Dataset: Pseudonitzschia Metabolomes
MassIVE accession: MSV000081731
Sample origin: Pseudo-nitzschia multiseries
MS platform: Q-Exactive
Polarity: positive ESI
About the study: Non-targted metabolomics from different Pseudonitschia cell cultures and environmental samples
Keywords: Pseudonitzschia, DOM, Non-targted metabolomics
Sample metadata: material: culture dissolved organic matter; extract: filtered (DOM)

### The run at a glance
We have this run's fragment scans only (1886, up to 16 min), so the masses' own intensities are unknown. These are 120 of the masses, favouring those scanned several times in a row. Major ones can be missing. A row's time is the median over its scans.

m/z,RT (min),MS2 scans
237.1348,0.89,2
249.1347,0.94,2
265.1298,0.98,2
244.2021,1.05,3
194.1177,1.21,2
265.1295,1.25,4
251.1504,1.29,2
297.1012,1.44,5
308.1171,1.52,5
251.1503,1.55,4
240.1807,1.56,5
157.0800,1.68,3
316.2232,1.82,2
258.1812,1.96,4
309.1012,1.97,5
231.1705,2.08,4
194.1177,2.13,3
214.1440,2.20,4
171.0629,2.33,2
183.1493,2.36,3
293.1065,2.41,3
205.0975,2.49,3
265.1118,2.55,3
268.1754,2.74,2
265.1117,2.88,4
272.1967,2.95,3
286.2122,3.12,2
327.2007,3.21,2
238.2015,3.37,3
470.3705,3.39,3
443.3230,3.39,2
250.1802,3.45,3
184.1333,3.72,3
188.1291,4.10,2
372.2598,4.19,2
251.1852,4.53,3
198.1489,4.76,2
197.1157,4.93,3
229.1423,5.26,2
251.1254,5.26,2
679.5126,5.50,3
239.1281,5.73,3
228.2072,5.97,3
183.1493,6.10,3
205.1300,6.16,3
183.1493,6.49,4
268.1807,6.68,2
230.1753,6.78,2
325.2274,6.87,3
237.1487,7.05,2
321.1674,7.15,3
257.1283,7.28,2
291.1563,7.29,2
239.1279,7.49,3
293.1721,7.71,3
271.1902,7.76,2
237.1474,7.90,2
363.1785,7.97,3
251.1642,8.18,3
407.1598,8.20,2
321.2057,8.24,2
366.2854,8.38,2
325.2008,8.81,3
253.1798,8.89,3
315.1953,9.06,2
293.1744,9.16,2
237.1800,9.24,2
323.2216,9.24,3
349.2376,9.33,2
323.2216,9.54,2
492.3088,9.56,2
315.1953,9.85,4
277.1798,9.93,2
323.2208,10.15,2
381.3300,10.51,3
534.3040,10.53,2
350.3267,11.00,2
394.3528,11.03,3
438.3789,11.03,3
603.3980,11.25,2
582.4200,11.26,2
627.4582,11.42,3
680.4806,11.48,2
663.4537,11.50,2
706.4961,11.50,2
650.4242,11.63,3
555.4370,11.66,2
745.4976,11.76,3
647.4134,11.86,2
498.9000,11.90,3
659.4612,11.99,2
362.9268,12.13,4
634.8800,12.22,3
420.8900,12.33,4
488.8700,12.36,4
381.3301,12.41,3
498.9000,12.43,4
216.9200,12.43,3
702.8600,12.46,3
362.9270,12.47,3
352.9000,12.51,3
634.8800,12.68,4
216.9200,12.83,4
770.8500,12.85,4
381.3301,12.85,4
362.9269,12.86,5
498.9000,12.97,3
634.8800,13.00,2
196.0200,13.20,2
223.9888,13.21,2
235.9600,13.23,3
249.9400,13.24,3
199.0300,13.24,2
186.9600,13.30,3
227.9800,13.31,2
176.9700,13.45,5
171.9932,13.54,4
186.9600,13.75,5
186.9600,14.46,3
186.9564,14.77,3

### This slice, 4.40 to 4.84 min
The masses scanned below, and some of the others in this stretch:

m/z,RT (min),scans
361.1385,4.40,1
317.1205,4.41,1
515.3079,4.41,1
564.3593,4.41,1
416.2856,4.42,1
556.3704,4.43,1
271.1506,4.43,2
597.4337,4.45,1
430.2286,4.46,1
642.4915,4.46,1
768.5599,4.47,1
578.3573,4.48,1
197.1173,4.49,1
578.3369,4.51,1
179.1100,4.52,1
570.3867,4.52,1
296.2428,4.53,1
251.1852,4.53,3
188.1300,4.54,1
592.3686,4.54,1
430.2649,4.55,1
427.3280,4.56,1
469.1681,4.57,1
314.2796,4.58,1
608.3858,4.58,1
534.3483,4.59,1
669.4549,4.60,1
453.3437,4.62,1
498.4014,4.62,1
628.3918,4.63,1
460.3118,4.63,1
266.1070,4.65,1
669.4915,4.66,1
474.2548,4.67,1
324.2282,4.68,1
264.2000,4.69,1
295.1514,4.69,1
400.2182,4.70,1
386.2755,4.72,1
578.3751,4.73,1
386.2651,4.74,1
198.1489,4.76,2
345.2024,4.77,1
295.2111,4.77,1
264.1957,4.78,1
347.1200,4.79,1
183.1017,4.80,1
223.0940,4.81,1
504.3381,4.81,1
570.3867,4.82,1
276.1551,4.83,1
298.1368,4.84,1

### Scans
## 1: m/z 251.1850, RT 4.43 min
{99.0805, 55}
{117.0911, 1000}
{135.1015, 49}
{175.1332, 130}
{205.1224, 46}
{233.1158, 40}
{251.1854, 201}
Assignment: Ion C12H27O5+, likely [M+H]+ of C12H26O5; structure open.
Peaks: m/z 251.1854 precursor; m/z 175.1332 C9H19O3+ loss of C3H8O2; m/z 135.1015 C6H15O3+; m/z 117.0911 C6H13O2+; m/z 99.0805 C6H11O+

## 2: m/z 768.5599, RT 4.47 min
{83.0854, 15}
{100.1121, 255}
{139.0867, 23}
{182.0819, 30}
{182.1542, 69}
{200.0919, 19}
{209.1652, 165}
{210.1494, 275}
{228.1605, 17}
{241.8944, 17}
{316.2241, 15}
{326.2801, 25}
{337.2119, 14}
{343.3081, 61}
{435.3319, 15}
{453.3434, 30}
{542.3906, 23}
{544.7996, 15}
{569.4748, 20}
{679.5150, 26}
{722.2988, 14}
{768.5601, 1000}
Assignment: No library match. No confident formula. Low-mass fragments fit 139.0867 C7H11N2O+, 100.1121 C6H14N+, 83.0854 C6H11+.

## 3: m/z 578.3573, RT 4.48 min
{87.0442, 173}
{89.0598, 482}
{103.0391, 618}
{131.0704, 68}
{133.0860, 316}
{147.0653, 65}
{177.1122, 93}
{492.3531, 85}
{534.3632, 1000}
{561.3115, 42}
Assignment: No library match. No confident formula. Low-mass fragments fit 147.0653 C6H11O4+, 133.0860 C6H13O3+, 131.0704 C6H11O3+, 103.0391 C4H7O3+, 89.0598 C4H9O2+, 87.0442 C4H7O2+. Possible markers: 133.0860 (polyethylene glycol unit), 89.0598 (polyethylene glycol unit).

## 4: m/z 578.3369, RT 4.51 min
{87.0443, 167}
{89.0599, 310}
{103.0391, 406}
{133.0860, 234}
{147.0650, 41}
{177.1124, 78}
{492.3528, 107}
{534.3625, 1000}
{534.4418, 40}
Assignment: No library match. Tentative formulas, best first: C28H52NO9S+, score 0.31. Low-mass fragments fit 133.0860 C6H13O3+, 103.0391 C4H7O3+, 89.0599 C4H9O2+, 87.0443 C4H7O2+. Possible markers: 133.0860 (polyethylene glycol unit), 89.0599 (polyethylene glycol unit).

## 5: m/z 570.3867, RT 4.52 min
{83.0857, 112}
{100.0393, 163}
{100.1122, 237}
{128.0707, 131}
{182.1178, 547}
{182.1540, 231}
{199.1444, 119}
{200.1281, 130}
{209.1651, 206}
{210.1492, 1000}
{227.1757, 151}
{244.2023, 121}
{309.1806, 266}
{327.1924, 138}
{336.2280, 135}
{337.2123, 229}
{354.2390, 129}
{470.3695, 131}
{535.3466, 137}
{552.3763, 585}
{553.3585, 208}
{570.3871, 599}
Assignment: Ion C28H52N5O7+, likely [M+H]+ of C28H51N5O7; structure open.
Peaks: m/z 570.3871 precursor; m/z 553.3585 C28H49N4O7+ loss of NH3; m/z 552.3763 C28H50N5O6+ loss of H2O; m/z 470.3695 C24H48N5O4+; m/z 354.2390 C18H32N3O4+; m/z 337.2123 C18H29N2O4+; m/z 336.2280 C18H30N3O3+; m/z 327.1924 C16H27N2O5+; m/z 309.1806 C16H25N2O4+; m/z 244.2023 C12H26N3O2+; m/z 227.1757 C12H23N2O2+; m/z 210.1492 C12H20NO2+; m/z 209.1651 C12H21N2O+; m/z 200.1281 C10H18NO3+; m/z 199.1444 C10H19N2O2+; m/z 182.1540 C11H20NO+; m/z 182.1178 C10H16NO2+; m/z 128.0707 C6H10NO2+; m/z 100.1122 C6H14N+; m/z 100.0393 C4H6NO2+; m/z 83.0857 C6H11+

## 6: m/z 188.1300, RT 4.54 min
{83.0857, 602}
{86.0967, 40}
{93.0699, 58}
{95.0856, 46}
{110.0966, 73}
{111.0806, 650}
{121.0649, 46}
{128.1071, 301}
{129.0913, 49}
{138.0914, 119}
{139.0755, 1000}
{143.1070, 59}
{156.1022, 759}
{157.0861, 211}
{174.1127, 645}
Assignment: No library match. No confident formula. Low-mass fragments fit 174.1127 C8H16NO3+, 157.0861 C8H13O3+, 156.1022 C8H14NO2+, 143.1070 C8H15O2+, 128.1071 C7H14NO+, 111.0806 C7H11O+, 110.0966 C7H12N+, 83.0857 C6H11+.

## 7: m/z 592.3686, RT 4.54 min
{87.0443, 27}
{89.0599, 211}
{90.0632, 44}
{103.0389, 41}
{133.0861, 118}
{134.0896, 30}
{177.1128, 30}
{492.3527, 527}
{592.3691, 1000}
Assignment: Appears at about the same time as scan 5, and together they fit one molecule, C28H51N5O7, as [M+H]+ there and [M+Na]+ here. That would make the ion C28H51N5NaO7+.
Peaks: m/z 592.3691 precursor; m/z 492.3527 C24H47N5NaO4+; m/z 103.0389 C4H7O3+; m/z 87.0443 C4H7O2+

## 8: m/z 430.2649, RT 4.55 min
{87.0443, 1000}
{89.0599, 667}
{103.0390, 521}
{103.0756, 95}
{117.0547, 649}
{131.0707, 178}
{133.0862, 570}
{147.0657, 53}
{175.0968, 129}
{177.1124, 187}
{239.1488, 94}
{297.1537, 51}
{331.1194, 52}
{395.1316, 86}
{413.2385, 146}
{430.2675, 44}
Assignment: Ion C18H40NO10+, likely [M+NH4]+ of C18H36O10; structure open.
Peaks: m/z 430.2675 precursor; m/z 413.2385 C18H37O10+ loss of NH3; m/z 297.1537 C12H25O8+; m/z 239.1488 C10H23O6+; m/z 177.1124 C8H17O4+; m/z 175.0968 C8H15O4+; m/z 147.0657 C6H11O4+; m/z 133.0862 C6H13O3+; m/z 131.0707 C6H11O3+; m/z 117.0547 C5H9O3+; m/z 103.0756 C5H11O2+; m/z 103.0390 C4H7O3+; m/z 89.0599 C4H9O2+; m/z 87.0443 C4H7O2+

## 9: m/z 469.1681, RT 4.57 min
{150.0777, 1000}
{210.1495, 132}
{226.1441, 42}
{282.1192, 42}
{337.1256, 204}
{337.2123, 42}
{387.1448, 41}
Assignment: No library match. Tentative formulas, best first: C18H25N6O9+, score 0.16. Neutral losses: C5H8O4 to 337.1256. Low-mass fragments fit 150.0777 C6H8N5+.

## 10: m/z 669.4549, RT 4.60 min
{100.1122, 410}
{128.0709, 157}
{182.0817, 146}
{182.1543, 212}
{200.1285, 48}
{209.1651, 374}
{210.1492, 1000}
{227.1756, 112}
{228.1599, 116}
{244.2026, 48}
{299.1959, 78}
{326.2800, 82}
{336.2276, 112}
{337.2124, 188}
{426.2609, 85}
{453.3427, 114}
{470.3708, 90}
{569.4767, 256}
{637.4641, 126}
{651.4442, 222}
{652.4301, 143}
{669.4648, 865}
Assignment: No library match. No confident formula. Neutral losses: NH3 to 652.4301, H2O to 651.4442. Low-mass fragments fit 128.0709 C6H10NO2+, 100.1122 C6H14N+.

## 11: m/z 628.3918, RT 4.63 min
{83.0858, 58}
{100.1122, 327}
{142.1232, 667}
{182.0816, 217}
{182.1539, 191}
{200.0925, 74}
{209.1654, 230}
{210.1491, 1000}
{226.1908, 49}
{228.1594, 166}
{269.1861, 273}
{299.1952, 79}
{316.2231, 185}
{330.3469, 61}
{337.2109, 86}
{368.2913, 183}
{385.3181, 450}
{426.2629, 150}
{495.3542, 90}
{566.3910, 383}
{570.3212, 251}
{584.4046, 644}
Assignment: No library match. No confident formula. Low-mass fragments fit 142.1232 C8H16NO+, 100.1122 C6H14N+, 83.0858 C6H11+.

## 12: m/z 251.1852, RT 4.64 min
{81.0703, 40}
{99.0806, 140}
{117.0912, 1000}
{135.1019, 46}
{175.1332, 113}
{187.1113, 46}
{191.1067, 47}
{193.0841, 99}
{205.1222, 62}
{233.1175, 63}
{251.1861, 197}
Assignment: Ion C12H27O5+, likely [M+H]+ of C12H26O5; structure open. Class: Organooxygen compounds.
Ranked candidates for C12H26O5 [M+H]+: Tetrapropylene glycol, CC(O)COC(C)COC(C)COC(C)CO, p=16%; 3-[3-[3-(3-hydroxypropoxy)propoxy]propoxy]propan-1-ol, OCCCOCCCOCCCOCCCO, p=7%; CC(O)COC(C)COCC(C)OCC(C)O, p=6%; CC(O)COCC(C)OC(C)COCC(C)O, p=4%; none of these, p=67%
Peaks: m/z 251.1861 precursor; m/z 175.1332 C9H19O3+ loss of C3H8O2; m/z 135.1019 C6H15O3+; m/z 117.0912 C6H13O2+; m/z 99.0806 C6H11O+; m/z 81.0703 C6H9+

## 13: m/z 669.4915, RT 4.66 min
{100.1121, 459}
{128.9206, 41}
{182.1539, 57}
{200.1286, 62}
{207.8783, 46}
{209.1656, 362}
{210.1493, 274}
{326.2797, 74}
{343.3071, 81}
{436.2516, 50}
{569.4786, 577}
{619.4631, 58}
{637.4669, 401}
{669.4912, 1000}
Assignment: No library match. No confident formula. Neutral losses: CH4O to 637.4669. Low-mass fragments fit 100.1121 C6H14N+.

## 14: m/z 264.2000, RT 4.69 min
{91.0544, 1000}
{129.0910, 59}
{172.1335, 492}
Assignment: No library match. Tentative formulas, best first: C13H30NO2S+, score 0.14.

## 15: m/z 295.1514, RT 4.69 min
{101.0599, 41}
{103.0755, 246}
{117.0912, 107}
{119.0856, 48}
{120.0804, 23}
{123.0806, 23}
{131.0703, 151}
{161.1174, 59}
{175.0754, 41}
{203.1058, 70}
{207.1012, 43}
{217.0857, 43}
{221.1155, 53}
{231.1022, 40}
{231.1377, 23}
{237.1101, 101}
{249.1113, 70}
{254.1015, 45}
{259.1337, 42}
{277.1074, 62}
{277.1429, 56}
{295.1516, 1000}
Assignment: Ion formula probably C14H24NaO5+. This ion alone may not settle the call.
Peaks: m/z 295.1516 precursor; m/z 237.1101 C11H18NaO4+ loss of C3H6O; m/z 221.1155 C11H18NaO3+ loss of C3H6O2; m/z 207.1012 C12H15O3+; m/z 175.0754 C11H11O2+; m/z 161.1174 C8H17O3+; m/z 131.0703 C6H11O3+; m/z 123.0806 C8H11O+; m/z 119.0856 C9H11+; m/z 117.0912 C6H13O2+; m/z 103.0755 C5H11O2+; m/z 101.0599 C5H9O2+

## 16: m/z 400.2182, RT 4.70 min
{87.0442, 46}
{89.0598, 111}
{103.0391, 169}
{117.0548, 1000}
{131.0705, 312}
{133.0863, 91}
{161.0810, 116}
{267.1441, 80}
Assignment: Ion formula probably C16H34NO10+.
Peaks: m/z 267.1441 C11H23O7+; m/z 161.0810 C7H13O4+; m/z 133.0863 C6H13O3+; m/z 131.0705 C6H11O3+; m/z 117.0548 C5H9O3+; m/z 103.0391 C4H7O3+; m/z 89.0598 C4H9O2+; m/z 87.0442 C4H7O2+

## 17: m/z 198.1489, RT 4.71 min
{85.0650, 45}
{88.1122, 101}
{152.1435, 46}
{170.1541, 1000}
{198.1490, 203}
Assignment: Ion formula C11H20NO2+; adduct and structure open.
Peaks: m/z 198.1490 precursor; m/z 170.1541 C10H20NO+ loss of CO; m/z 152.1435 C10H18N+ loss of CH2O2; m/z 88.1122 C5H14N+; m/z 85.0650 C5H9O+

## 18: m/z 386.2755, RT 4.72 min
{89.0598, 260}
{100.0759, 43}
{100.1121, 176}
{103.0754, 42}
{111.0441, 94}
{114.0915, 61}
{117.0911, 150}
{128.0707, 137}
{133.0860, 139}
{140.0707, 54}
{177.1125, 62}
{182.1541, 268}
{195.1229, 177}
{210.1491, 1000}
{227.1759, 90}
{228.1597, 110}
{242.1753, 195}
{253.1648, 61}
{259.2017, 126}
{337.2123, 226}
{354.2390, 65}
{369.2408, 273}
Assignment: Ion formula probably C17H40NO8+. Class: Organooxygen compounds. A better scan would help confirm this.
Peaks: m/z 253.1648 C11H25O6+; m/z 210.1491 C12H20NO2+; m/z 195.1229 C8H19O5+; m/z 182.1541 C11H20NO+; m/z 177.1125 C8H17O4+; m/z 133.0860 C6H13O3+; m/z 117.0911 C6H13O2+; m/z 111.0441 C6H7O2+; m/z 103.0754 C5H11O2+; m/z 89.0598 C4H9O2+

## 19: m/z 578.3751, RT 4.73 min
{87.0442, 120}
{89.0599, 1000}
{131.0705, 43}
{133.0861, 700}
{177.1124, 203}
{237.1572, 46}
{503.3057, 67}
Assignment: Ion C25H56NO13+, likely [M+NH4]+ of C25H52O13; structure open. Class: Organooxygen compounds.
Peaks: m/z 503.3057 C22H47O12+ loss of C3H9NO; m/z 177.1124 C8H17O4+; m/z 133.0861 C6H13O3+; m/z 131.0705 C6H11O3+; m/z 89.0599 C4H9O2+; m/z 87.0442 C4H7O2+

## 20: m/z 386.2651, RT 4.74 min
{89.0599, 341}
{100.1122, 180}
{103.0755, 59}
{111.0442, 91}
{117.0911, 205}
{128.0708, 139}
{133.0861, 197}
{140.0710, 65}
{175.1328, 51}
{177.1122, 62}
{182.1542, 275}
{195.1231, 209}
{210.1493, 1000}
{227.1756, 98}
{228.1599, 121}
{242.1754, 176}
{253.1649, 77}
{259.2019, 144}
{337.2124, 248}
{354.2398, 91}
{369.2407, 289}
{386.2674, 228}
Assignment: Ion C19H36N3O5+, likely [M+H]+ of C19H35N3O5; structure open.
Peaks: m/z 386.2674 precursor; m/z 354.2398 C18H32N3O4+ loss of CH4O; m/z 337.2124 C18H29N2O4+; m/z 259.2019 C13H27N2O3+; m/z 242.1754 C13H24NO3+; m/z 228.1599 C12H22NO3+; m/z 227.1756 C12H23N2O2+; m/z 210.1493 C12H20NO2+; m/z 195.1231 C8H19O5+; m/z 182.1542 C11H20NO+; m/z 175.1328 C9H19O3+; m/z 140.0710 C7H10NO2+; m/z 128.0708 C6H10NO2+; m/z 117.0911 C6H13O2+; m/z 111.0442 C6H7O2+; m/z 103.0755 C5H11O2+; m/z 100.1122 C6H14N+

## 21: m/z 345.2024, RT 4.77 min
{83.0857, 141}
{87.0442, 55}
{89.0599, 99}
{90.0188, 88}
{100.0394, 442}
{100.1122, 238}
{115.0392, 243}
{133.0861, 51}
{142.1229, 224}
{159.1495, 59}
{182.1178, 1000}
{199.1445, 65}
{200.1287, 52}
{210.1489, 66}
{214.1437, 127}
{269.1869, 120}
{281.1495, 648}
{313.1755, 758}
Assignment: Tentatively COC(=O)CCC(=O)NCCCCCCNC(=O)CCC(=O)OC (C16H28N2O6, [M+H]+).
Ranked candidates for C16H28N2O6 [M+H]+: COC(=O)CCC(=O)NCCCCCCNC(=O)CCC(=O)OC, p=69%; none of these, p=31%
Peaks: m/z 313.1755 C15H25N2O5+ loss of CH4O; m/z 281.1495 C14H21N2O4+; m/z 269.1869 C14H25N2O3+ loss of C2H4O3; m/z 214.1437 C11H20NO3+; m/z 210.1489 C12H20NO2+; m/z 200.1287 C10H18NO3+; m/z 199.1445 C10H19N2O2+; m/z 182.1178 C10H16NO2+; m/z 159.1495 C8H19N2O+; m/z 142.1229 C8H16NO+; m/z 133.0861 C6H13O3+; m/z 115.0392 C5H7O3+; m/z 100.1122 C6H14N+; m/z 100.0394 C4H6NO2+; m/z 90.0188 C2H4NO3+; m/z 89.0599 C4H9O2+; m/z 87.0442 C4H7O2+; m/z 83.0857 C6H11+

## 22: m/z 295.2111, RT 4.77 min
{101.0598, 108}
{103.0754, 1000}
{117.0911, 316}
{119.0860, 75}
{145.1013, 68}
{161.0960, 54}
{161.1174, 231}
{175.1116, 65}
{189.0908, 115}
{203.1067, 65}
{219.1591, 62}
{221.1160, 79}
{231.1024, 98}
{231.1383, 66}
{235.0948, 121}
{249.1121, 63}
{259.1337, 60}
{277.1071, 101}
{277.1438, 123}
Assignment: Ion C14H31O6+, likely [M+H]+ of C14H30O6; structure open.
Peaks: m/z 219.1591 C11H23O4+ loss of C3H8O2; m/z 161.1174 C8H17O3+; m/z 161.0960 C11H13O+; m/z 145.1013 C11H13+; m/z 119.0860 C9H11+; m/z 117.0911 C6H13O2+; m/z 103.0754 C5H11O2+; m/z 101.0598 C5H9O2+

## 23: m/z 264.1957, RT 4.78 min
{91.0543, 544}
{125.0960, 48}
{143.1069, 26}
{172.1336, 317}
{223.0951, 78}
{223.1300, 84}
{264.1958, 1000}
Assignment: Ion C16H26NO2+, likely [M]+ of C16H26NO2; structure open.
Ranked candidates: COC(=O)CCCCC[N+](C)(C)Cc1ccccc1 as [M]+ (in silico), p=21%; methyl 6-[benzyl(ethyl)amino]hexanoate, CCN(CCCCCC(=O)OC)Cc1ccccc1 as [M+H]+, p=9%; none of these, p=70%
Peaks: m/z 264.1958 precursor; m/z 172.1336 C9H18NO2+ loss of C7H8; m/z 143.1069 C8H15O2+; m/z 125.0960 C8H13O+; m/z 91.0543 C7H7+

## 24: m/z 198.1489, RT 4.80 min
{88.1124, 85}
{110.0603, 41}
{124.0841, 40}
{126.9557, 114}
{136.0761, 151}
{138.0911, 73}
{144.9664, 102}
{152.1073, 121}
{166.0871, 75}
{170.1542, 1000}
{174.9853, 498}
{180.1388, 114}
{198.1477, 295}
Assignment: Ion formula C11H20NO2+; adduct and structure open.
Peaks: m/z 198.1477 precursor; m/z 180.1388 C11H18NO+ loss of H2O; m/z 170.1542 C10H20NO+ loss of CO; m/z 152.1073 C9H14NO+ loss of C2H6O; m/z 138.0911 C8H12NO+ loss of C3H8O; m/z 136.0761 C8H10NO+; m/z 110.0603 C6H8NO+ loss of C5H12O; m/z 88.1124 C5H14N+

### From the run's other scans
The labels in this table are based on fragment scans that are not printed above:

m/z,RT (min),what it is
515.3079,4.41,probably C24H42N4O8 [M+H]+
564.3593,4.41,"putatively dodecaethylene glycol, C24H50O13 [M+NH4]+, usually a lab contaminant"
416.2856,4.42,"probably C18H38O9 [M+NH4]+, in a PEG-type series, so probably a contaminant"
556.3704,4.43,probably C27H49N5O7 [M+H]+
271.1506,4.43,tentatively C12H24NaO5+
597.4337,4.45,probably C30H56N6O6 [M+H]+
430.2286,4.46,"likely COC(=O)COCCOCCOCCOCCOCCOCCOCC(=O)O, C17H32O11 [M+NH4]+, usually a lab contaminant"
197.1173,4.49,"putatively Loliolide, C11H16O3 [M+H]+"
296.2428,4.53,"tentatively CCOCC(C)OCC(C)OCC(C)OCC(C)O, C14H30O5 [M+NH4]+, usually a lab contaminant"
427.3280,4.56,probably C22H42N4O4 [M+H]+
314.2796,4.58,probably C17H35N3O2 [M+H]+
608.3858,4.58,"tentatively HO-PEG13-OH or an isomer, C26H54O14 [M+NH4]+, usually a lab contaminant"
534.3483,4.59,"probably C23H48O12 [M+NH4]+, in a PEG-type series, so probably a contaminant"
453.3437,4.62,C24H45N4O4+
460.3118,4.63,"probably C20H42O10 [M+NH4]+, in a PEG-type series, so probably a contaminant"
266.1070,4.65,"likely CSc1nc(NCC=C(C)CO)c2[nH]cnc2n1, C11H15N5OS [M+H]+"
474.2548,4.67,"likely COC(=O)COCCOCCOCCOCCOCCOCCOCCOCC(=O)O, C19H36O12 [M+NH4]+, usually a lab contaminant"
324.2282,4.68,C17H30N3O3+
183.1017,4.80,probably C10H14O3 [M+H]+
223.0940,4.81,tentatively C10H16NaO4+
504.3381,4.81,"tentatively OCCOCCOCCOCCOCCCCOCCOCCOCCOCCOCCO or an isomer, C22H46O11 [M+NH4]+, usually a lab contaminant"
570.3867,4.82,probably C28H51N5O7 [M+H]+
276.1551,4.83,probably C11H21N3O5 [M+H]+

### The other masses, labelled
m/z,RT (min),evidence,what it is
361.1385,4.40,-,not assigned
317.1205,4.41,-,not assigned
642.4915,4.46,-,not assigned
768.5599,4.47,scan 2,not assigned
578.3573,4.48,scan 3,not assigned
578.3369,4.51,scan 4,not assigned
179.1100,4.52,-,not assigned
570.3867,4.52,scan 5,probably C28H51N5O7 [M+H]+
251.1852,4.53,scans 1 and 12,probably C12H26O5 [M+H]+
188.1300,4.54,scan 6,not assigned
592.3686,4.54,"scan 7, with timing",probably [M+Na]+ of the molecule that gives 570.3867 (C28H51N5O7)
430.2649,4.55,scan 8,probably C18H36O10 [M+NH4]+
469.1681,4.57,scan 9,not assigned
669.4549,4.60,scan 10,not assigned
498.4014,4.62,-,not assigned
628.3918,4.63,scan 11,not assigned
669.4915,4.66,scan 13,not assigned
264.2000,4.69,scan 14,not assigned
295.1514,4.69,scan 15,tentatively C14H24NaO5+
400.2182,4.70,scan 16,tentatively C16H34NO10+
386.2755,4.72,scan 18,"tentatively C17H40NO8+, in a PEG-type series, so probably a contaminant"
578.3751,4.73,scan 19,"probably C25H52O13 [M+NH4]+, in a PEG-type series, so probably a contaminant"
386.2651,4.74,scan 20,probably C19H35N3O5 [M+H]+
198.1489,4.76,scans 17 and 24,C11H20NO2+
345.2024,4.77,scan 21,"tentatively COC(=O)CCC(=O)NCCCCCCNC(=O)CCC(=O)OC, C16H28N2O6 [M+H]+, usually a lab contaminant"
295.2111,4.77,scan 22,probably C14H30O6 [M+H]+
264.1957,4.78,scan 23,probably C16H26NO2 [M]+
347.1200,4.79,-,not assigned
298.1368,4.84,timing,probably [M+Na]+ of the molecule that gives 276.1551 (C11H21N3O5)

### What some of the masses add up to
- At 4.52 min, 2 masses probably come from one molecule, C28H51N5O7: 570.3867 [M+H]+ and 592.3686 [M+Na]+.
- At 4.83 min, 2 masses probably come from one molecule, C11H21N3O5: 276.1551 [M+H]+ and 298.1368 [M+Na]+.